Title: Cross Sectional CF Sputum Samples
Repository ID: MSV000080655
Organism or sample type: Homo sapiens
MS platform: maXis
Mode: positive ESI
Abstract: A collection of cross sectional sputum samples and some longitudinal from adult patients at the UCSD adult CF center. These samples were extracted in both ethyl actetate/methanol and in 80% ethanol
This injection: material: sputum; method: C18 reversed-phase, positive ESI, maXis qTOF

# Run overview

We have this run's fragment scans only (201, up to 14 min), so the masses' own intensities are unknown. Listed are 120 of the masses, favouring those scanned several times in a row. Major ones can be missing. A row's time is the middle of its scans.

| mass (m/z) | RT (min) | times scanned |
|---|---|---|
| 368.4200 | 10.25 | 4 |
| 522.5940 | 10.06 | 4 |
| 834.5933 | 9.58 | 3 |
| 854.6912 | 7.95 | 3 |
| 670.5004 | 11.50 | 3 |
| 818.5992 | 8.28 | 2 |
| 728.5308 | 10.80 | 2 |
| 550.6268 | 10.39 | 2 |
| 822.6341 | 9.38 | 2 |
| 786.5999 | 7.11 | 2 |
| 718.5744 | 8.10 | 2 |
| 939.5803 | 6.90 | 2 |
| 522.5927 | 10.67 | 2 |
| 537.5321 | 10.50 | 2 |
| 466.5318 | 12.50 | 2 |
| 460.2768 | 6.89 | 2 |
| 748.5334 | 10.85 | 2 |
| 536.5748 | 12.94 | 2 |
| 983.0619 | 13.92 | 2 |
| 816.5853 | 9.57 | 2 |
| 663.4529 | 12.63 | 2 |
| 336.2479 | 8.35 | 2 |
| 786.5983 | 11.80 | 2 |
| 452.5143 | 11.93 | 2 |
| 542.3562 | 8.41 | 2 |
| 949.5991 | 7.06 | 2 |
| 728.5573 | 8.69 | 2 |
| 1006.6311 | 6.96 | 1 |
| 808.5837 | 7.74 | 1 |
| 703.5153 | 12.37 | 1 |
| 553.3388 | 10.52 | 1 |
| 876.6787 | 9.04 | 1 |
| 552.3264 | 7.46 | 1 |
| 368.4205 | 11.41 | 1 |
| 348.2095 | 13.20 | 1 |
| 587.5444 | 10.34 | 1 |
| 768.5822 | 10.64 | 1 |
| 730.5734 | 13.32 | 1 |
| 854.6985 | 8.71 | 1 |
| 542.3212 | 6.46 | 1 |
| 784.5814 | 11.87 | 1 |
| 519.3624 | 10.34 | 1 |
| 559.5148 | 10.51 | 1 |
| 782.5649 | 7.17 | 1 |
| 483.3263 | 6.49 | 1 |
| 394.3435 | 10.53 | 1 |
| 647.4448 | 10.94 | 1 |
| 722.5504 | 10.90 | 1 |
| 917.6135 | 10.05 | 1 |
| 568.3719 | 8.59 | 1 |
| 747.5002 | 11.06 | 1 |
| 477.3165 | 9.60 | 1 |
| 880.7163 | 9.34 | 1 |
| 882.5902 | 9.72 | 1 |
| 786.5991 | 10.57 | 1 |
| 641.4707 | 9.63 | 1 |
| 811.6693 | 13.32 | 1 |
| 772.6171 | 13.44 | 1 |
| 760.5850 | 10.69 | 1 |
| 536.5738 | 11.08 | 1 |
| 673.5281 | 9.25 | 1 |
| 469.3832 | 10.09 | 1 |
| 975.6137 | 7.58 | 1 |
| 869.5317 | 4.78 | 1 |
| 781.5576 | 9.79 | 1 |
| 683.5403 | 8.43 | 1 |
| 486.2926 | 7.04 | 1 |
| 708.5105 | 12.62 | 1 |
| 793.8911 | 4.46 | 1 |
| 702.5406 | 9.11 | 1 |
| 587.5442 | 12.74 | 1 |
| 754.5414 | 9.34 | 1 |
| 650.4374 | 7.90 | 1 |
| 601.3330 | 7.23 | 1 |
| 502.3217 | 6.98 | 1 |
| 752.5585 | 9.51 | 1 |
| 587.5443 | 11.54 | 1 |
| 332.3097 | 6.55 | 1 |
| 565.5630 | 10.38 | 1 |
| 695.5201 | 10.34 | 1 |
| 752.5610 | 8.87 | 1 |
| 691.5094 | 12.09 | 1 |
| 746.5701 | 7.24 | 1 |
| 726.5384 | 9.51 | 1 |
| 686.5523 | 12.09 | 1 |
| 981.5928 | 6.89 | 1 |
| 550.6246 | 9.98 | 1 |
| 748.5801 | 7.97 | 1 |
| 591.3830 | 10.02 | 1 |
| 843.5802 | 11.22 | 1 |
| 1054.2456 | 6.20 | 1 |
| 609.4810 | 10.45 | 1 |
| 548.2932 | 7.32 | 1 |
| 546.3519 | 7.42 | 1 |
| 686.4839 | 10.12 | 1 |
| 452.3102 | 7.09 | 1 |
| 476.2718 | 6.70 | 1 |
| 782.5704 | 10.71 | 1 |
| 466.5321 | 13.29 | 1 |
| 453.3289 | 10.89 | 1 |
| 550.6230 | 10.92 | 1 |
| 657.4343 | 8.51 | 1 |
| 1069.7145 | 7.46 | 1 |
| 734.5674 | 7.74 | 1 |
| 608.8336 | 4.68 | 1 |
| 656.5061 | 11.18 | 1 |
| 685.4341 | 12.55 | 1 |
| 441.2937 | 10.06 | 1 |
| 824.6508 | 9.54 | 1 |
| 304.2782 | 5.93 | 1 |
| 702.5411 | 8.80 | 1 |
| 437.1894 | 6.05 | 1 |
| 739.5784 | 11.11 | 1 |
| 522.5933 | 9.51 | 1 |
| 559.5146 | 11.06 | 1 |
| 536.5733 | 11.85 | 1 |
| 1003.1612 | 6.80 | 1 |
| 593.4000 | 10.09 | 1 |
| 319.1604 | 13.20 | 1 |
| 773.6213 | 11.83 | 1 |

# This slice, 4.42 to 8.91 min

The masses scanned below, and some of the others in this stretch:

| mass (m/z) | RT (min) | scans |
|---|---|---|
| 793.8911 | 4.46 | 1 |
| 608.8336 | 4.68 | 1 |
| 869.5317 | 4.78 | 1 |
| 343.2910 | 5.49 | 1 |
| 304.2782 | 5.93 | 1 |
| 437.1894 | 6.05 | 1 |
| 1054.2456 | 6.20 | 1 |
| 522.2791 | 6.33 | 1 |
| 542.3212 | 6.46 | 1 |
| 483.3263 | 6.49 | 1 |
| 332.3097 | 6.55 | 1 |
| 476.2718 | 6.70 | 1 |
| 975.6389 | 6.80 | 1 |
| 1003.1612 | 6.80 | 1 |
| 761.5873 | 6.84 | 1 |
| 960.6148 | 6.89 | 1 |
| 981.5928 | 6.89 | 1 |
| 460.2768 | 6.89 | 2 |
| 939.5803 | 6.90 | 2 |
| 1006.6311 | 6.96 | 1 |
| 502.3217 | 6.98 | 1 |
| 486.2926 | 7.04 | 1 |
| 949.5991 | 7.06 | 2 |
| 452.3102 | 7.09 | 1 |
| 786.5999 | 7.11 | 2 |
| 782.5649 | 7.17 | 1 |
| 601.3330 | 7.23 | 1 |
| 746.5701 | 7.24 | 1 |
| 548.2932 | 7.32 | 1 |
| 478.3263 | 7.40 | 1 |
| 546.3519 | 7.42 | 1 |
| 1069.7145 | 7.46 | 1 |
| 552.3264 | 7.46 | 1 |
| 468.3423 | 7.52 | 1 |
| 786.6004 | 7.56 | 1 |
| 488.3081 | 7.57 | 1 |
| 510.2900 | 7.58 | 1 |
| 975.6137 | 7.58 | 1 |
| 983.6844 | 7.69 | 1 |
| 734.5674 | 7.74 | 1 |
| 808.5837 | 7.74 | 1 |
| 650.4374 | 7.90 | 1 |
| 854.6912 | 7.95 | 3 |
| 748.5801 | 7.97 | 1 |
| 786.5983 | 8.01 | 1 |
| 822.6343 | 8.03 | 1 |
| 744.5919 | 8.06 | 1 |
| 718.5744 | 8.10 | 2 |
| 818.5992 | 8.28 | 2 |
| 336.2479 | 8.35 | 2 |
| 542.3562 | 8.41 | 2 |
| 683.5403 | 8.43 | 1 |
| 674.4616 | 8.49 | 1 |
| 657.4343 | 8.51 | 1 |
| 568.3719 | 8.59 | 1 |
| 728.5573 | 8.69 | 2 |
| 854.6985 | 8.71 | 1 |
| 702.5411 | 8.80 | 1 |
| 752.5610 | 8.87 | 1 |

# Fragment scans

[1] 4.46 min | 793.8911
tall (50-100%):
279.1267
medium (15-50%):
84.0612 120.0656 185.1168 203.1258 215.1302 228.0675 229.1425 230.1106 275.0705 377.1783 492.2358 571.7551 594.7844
No annotation.

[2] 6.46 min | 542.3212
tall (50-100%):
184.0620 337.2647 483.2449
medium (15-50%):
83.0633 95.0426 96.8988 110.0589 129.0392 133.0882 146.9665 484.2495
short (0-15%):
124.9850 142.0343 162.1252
Tentative composition C26H50NNaO7P+. The call may need more than this one scan.
Peak assignments: 483.2449 = C23H41NaO7P+ (C3H9N lost) | 162.1252 = C9H17NNa+ | 124.9850 = C3H2NaO4+ | 110.0589 = C6H8NO+

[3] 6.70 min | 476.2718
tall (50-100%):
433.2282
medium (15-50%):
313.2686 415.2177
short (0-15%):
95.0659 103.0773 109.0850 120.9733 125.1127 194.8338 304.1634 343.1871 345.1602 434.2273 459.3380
Ion formula C21H44NNaO7P+; adduct and structure open. A better scan would help confirm this. Much of the strong signal is not assigned to this ion.

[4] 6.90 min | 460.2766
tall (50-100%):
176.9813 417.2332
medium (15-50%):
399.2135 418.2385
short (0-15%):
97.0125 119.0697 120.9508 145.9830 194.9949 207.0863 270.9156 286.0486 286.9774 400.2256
Ion formula C21H44NNaO6P+; adduct and structure open. A better scan would help confirm this. Much of the strong signal is not assigned to this ion.

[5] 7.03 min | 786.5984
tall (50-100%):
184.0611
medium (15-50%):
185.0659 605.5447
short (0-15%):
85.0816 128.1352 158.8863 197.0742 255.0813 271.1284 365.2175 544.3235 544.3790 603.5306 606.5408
Ion formula C44H85NO8P+; adduct and structure open. Class: Glycerophospholipids. A better scan would help confirm this.
Peak assignments: 544.3790 = C29H55NO6P+

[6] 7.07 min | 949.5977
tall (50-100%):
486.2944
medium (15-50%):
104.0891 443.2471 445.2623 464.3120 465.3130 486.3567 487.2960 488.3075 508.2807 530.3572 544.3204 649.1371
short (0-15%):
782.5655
Tentative composition C46H92N2NaO12P2+. This ion alone may not settle the call.

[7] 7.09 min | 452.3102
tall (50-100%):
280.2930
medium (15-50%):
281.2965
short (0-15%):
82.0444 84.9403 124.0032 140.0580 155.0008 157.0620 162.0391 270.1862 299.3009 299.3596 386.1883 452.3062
Tentative composition C22H47NO6P+. A better scan would help confirm this.

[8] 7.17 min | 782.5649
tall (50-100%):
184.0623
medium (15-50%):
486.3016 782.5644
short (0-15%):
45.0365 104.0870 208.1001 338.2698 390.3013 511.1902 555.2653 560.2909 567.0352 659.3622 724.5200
Tentative composition C44H81NO8P+. A better scan would help confirm this. Much of the strong signal is not assigned to this ion.

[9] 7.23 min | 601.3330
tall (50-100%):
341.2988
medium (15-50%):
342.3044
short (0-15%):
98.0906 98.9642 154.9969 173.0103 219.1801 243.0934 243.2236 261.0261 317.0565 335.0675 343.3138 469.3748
A weak lead: LPI 18:0, C27H53O12P, [M+H]+.

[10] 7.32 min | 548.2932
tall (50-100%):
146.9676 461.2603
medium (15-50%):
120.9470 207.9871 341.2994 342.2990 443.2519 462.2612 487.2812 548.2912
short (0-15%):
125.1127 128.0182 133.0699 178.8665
Ion formula C24H48NNaO9P+; adduct and structure open. A better scan would help confirm this.

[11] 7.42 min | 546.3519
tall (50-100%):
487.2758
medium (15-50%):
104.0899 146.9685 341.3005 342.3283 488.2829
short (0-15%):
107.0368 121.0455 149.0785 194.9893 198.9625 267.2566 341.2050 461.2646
Ion formula C26H54NNaO7P+; adduct and structure open. A better scan would help confirm this.

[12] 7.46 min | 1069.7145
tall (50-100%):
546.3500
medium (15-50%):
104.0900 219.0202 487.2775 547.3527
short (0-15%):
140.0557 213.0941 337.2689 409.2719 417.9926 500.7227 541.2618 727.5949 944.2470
Ion formula C52H108N2NaO14P2+; adduct and structure open. This ion alone may not settle the call. Much of the strong signal is not assigned to this ion.

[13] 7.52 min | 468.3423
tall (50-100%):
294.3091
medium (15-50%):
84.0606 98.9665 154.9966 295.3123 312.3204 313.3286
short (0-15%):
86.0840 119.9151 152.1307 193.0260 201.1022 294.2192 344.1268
No annotation.

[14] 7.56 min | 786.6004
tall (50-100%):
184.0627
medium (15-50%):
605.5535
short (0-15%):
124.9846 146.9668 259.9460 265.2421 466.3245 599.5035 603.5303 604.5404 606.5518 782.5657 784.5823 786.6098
Tentative composition C44H85NO8P+. Much of the strong signal is not assigned to this ion.

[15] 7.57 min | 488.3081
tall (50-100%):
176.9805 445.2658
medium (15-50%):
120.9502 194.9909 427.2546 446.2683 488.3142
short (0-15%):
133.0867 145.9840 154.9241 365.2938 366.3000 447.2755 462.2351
Ion formula C23H48NNaO6P+; adduct and structure open. A better scan would help confirm this.

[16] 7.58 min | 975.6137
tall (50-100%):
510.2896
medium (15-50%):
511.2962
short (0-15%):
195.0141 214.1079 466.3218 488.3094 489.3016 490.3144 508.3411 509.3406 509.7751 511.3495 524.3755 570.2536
[M+NH4]+ of C53H83NO14; best candidate, uncertain: 001, RAD, COC1CC2CCC(C)C(O)(O2)C(=O)C(=O)N2CCCCC2C(=O)OC(C(C)CC2CCC(OCCO)C(OC)C2)CC(=O)C(C)C=C(C)C(O)C(OC)C(=O)C(C)CC(C)C=CC=CC=C1C.
Structure candidates for C53H83NO14 [M+NH4]+, most likely first: 001, RAD, COC1CC2CCC(C)C(O)(O2)C(=O)C(=O)N2CCCCC2C(=O)OC(C(C)CC2CCC(OCCO)C(OC)C2)CC(=O)C(C)C=C(C)C(O)C(OC)C(=O)C(C)CC(C)C=CC=CC=C1C (0.58) | not listed (0.42)
Peak assignments: 570.2536 = C27H40NO12+ | 510.2896 = C23H44NO11+ | 508.3411 = C32H46NO4+ | 490.3144 = C28H44NO6+ | 214.1079 = C10H16NO4+ | 195.0141 = C5H7O8+

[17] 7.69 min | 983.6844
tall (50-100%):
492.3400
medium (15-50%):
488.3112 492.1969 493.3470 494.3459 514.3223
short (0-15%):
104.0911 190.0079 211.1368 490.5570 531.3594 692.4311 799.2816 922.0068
A weak lead: LPE O-20:2, C25H50NO6P, [2M+H]+. This ion alone may not settle the call.
Peak assignments: 488.3112 = C25H47NO6P+

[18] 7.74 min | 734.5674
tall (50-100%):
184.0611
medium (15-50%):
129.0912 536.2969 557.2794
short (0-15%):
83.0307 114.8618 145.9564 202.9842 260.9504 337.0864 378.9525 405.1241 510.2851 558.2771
Tentative composition C40H81NO8P+.

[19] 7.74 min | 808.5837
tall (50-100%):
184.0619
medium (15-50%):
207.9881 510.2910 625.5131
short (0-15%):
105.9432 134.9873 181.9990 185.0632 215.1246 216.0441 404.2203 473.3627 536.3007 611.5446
Tentative composition C46H83NO8P+. A better scan would help confirm this.

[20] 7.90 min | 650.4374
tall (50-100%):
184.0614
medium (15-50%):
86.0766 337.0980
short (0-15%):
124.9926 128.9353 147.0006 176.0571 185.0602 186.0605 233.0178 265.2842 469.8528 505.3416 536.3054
A weak lead: PC 25:1;O, C33H64NO9P, [M+H]+. A better scan would help confirm this.
Peak assignments: 505.3416 = C30H50O4P+ | 185.0602 = C12H9O2+

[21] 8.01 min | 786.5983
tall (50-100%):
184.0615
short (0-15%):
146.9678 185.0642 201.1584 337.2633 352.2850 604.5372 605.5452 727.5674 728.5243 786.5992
Tentative composition C44H85NO8P+. A better scan would help confirm this.
Peak assignments: 786.5992 = C44H85NO8P+ precursor | 728.5243 = C40H75NO8P+ (C4H10 lost) | 727.5674 = C42H80O7P+ (C2H5NO lost) | 352.2850 = C21H38NO3+

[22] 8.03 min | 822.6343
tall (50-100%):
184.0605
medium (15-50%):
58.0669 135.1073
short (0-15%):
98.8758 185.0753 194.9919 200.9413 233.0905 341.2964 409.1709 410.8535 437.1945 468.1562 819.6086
Tentative composition C48H89NO7P+. A better scan would help confirm this.

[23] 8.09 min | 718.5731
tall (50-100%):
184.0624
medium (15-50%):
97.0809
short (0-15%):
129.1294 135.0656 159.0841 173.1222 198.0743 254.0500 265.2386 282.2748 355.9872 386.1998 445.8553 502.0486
Tentative composition C40H81NO7P+. A better scan would help confirm this. Much of the strong signal is not assigned to this ion.

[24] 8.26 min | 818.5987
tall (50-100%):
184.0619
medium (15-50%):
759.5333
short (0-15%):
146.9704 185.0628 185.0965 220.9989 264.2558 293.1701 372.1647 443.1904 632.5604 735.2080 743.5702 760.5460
Tentative composition C48H85NO7P+. A better scan would help confirm this.

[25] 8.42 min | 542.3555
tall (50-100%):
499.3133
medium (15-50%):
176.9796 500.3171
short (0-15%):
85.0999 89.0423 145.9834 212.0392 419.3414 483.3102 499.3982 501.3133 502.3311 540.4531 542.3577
Tentative composition C27H54NNaO6P+. A better scan would help confirm this.

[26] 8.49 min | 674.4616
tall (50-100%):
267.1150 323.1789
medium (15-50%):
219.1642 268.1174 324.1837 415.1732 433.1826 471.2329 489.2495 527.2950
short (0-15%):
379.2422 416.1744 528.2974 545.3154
Tentative composition C39H64NO8+. This ion alone may not settle the call.
Peak assignments: 489.2495 = C27H37O8+ | 433.1826 = C23H29O8+ | 323.1789 = C25H23+ | 267.1150 = C21H15+

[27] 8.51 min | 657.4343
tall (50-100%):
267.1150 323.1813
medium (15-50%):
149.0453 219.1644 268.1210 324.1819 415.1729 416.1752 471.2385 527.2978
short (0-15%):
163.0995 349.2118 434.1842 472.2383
Tentative composition C39H61O8+. A better scan would help confirm this.
Structure candidates for C39H60O8 [M+H]+, most likely first: CC(C)(C)c1cc(CCC(=O)OCC(CO)(CO)COC(=O)CCc2cc(C(C)(C)C)c(O)c(C(C)(C)C)c2)cc(C(C)(C)C)c1O (0.24) | CC(C)(C)c1cc(CCC(=O)OCC(C)(COC(=O)CCc2cc(C(C)(C)C)c(O)c(C(C)(C)C)c2)C(O)O)cc(C(C)(C)C)c1O (0.07) | CC(C)(C)c1cc(CCC(=O)OCOCCCOCOC(=O)CCc2cc(C(C)(C)C)c(O)c(C(C)(C)C)c2)cc(C(C)(C)C)c1O (0.03) | not listed (0.66)
Peak assignments: 527.2978 = C31H43O7+ | 471.2385 = C27H35O7+ | 415.1729 = C23H27O7+ | 323.1813 = C25H23+ | 267.1150 = C21H15+ | 149.0453 = C5H9O5+

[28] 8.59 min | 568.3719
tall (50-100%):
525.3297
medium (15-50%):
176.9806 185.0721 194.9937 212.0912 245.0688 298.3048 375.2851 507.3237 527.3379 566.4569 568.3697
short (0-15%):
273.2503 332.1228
Unknown.

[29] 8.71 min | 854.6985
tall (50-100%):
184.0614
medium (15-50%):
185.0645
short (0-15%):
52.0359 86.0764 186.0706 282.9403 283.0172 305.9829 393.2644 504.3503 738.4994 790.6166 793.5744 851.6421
Tentative composition C50H97NO7P+. A better scan would help confirm this.

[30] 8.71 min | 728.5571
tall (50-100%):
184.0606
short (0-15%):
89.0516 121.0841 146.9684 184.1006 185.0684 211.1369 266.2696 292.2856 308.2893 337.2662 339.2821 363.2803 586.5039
Tentative composition C41H79NO7P+.

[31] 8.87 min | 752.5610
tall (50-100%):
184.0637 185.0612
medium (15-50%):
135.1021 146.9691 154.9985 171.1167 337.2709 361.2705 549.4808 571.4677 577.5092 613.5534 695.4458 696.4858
Tentative composition C43H79NO7P+.
Peak assignments: 613.5534 = C41H73O3+ | 171.1167 = C13H15+ | 135.1021 = C6H15O3+

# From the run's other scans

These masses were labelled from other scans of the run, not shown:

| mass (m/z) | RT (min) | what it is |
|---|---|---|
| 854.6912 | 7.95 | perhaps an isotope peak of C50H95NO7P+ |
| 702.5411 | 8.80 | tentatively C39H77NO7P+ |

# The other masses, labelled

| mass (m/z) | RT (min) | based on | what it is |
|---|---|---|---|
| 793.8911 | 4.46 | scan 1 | unassigned |
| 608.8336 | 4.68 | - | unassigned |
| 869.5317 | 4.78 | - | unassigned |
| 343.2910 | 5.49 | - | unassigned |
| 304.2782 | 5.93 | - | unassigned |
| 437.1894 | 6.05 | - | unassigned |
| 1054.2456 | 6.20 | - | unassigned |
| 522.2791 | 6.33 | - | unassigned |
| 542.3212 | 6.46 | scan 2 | tentatively C26H50NNaO7P+ |
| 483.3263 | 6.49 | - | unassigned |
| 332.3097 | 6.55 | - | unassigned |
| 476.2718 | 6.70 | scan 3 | probably C21H44NNaO7P+ (the spectrum may be mixed) |
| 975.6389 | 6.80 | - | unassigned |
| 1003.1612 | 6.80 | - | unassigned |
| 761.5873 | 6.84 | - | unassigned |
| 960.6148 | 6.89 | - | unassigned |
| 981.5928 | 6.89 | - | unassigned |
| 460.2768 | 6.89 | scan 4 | probably C21H44NNaO6P+ (the spectrum may be mixed) |
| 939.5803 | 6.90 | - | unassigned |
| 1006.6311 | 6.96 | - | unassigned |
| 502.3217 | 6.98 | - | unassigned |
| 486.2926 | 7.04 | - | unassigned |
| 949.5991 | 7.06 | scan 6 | tentatively C46H92N2NaO12P2+ |
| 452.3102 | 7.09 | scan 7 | tentatively C22H47NO6P+ |
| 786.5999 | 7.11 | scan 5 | probably C44H85NO8P+ |
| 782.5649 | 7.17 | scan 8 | tentatively C44H81NO8P+ (the spectrum may be mixed) |
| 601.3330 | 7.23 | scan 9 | tentatively LPI 18:0, C27H53O12P [M+H]+ |
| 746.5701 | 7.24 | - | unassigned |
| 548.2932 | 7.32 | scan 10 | probably C24H48NNaO9P+ |
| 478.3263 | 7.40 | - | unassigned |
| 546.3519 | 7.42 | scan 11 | probably C26H54NNaO7P+ |
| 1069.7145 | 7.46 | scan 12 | probably C52H108N2NaO14P2+ (the spectrum may be mixed) |
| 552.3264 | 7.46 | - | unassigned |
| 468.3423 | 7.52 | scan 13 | unassigned |
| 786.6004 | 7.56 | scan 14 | tentatively C44H85NO8P+ (the spectrum may be mixed) |
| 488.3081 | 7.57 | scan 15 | probably C23H48NNaO6P+ |
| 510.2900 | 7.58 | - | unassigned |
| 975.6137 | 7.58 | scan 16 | tentatively 001, RAD, C53H83NO14 [M+NH4]+ |
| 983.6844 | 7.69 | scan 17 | tentatively LPE O-20:2, C25H50NO6P [2M+H]+ |
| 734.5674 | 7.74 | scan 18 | tentatively C40H81NO8P+ |
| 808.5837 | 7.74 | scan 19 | tentatively C46H83NO8P+ |
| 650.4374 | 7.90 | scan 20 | tentatively PC 25:1;O, C33H64NO9P [M+H]+ |
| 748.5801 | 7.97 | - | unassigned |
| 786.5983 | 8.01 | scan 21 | tentatively C44H85NO8P+ |
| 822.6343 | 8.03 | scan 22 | tentatively C48H89NO7P+ |
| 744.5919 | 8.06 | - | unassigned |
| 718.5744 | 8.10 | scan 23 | tentatively C40H81NO7P+ (the spectrum may be mixed) |
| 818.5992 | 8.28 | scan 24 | tentatively C48H85NO7P+ |
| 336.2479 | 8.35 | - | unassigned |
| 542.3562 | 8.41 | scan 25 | tentatively C27H54NNaO6P+ |
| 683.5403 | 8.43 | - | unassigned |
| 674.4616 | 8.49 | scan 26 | tentatively C39H64NO8+ |
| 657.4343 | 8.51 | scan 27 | tentatively C39H61O8+ |
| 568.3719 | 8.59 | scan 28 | unassigned |
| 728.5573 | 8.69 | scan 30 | tentatively C41H79NO7P+ |
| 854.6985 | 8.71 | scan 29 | tentatively C50H97NO7P+ |
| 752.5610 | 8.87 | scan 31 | tentatively C43H79NO7P+ |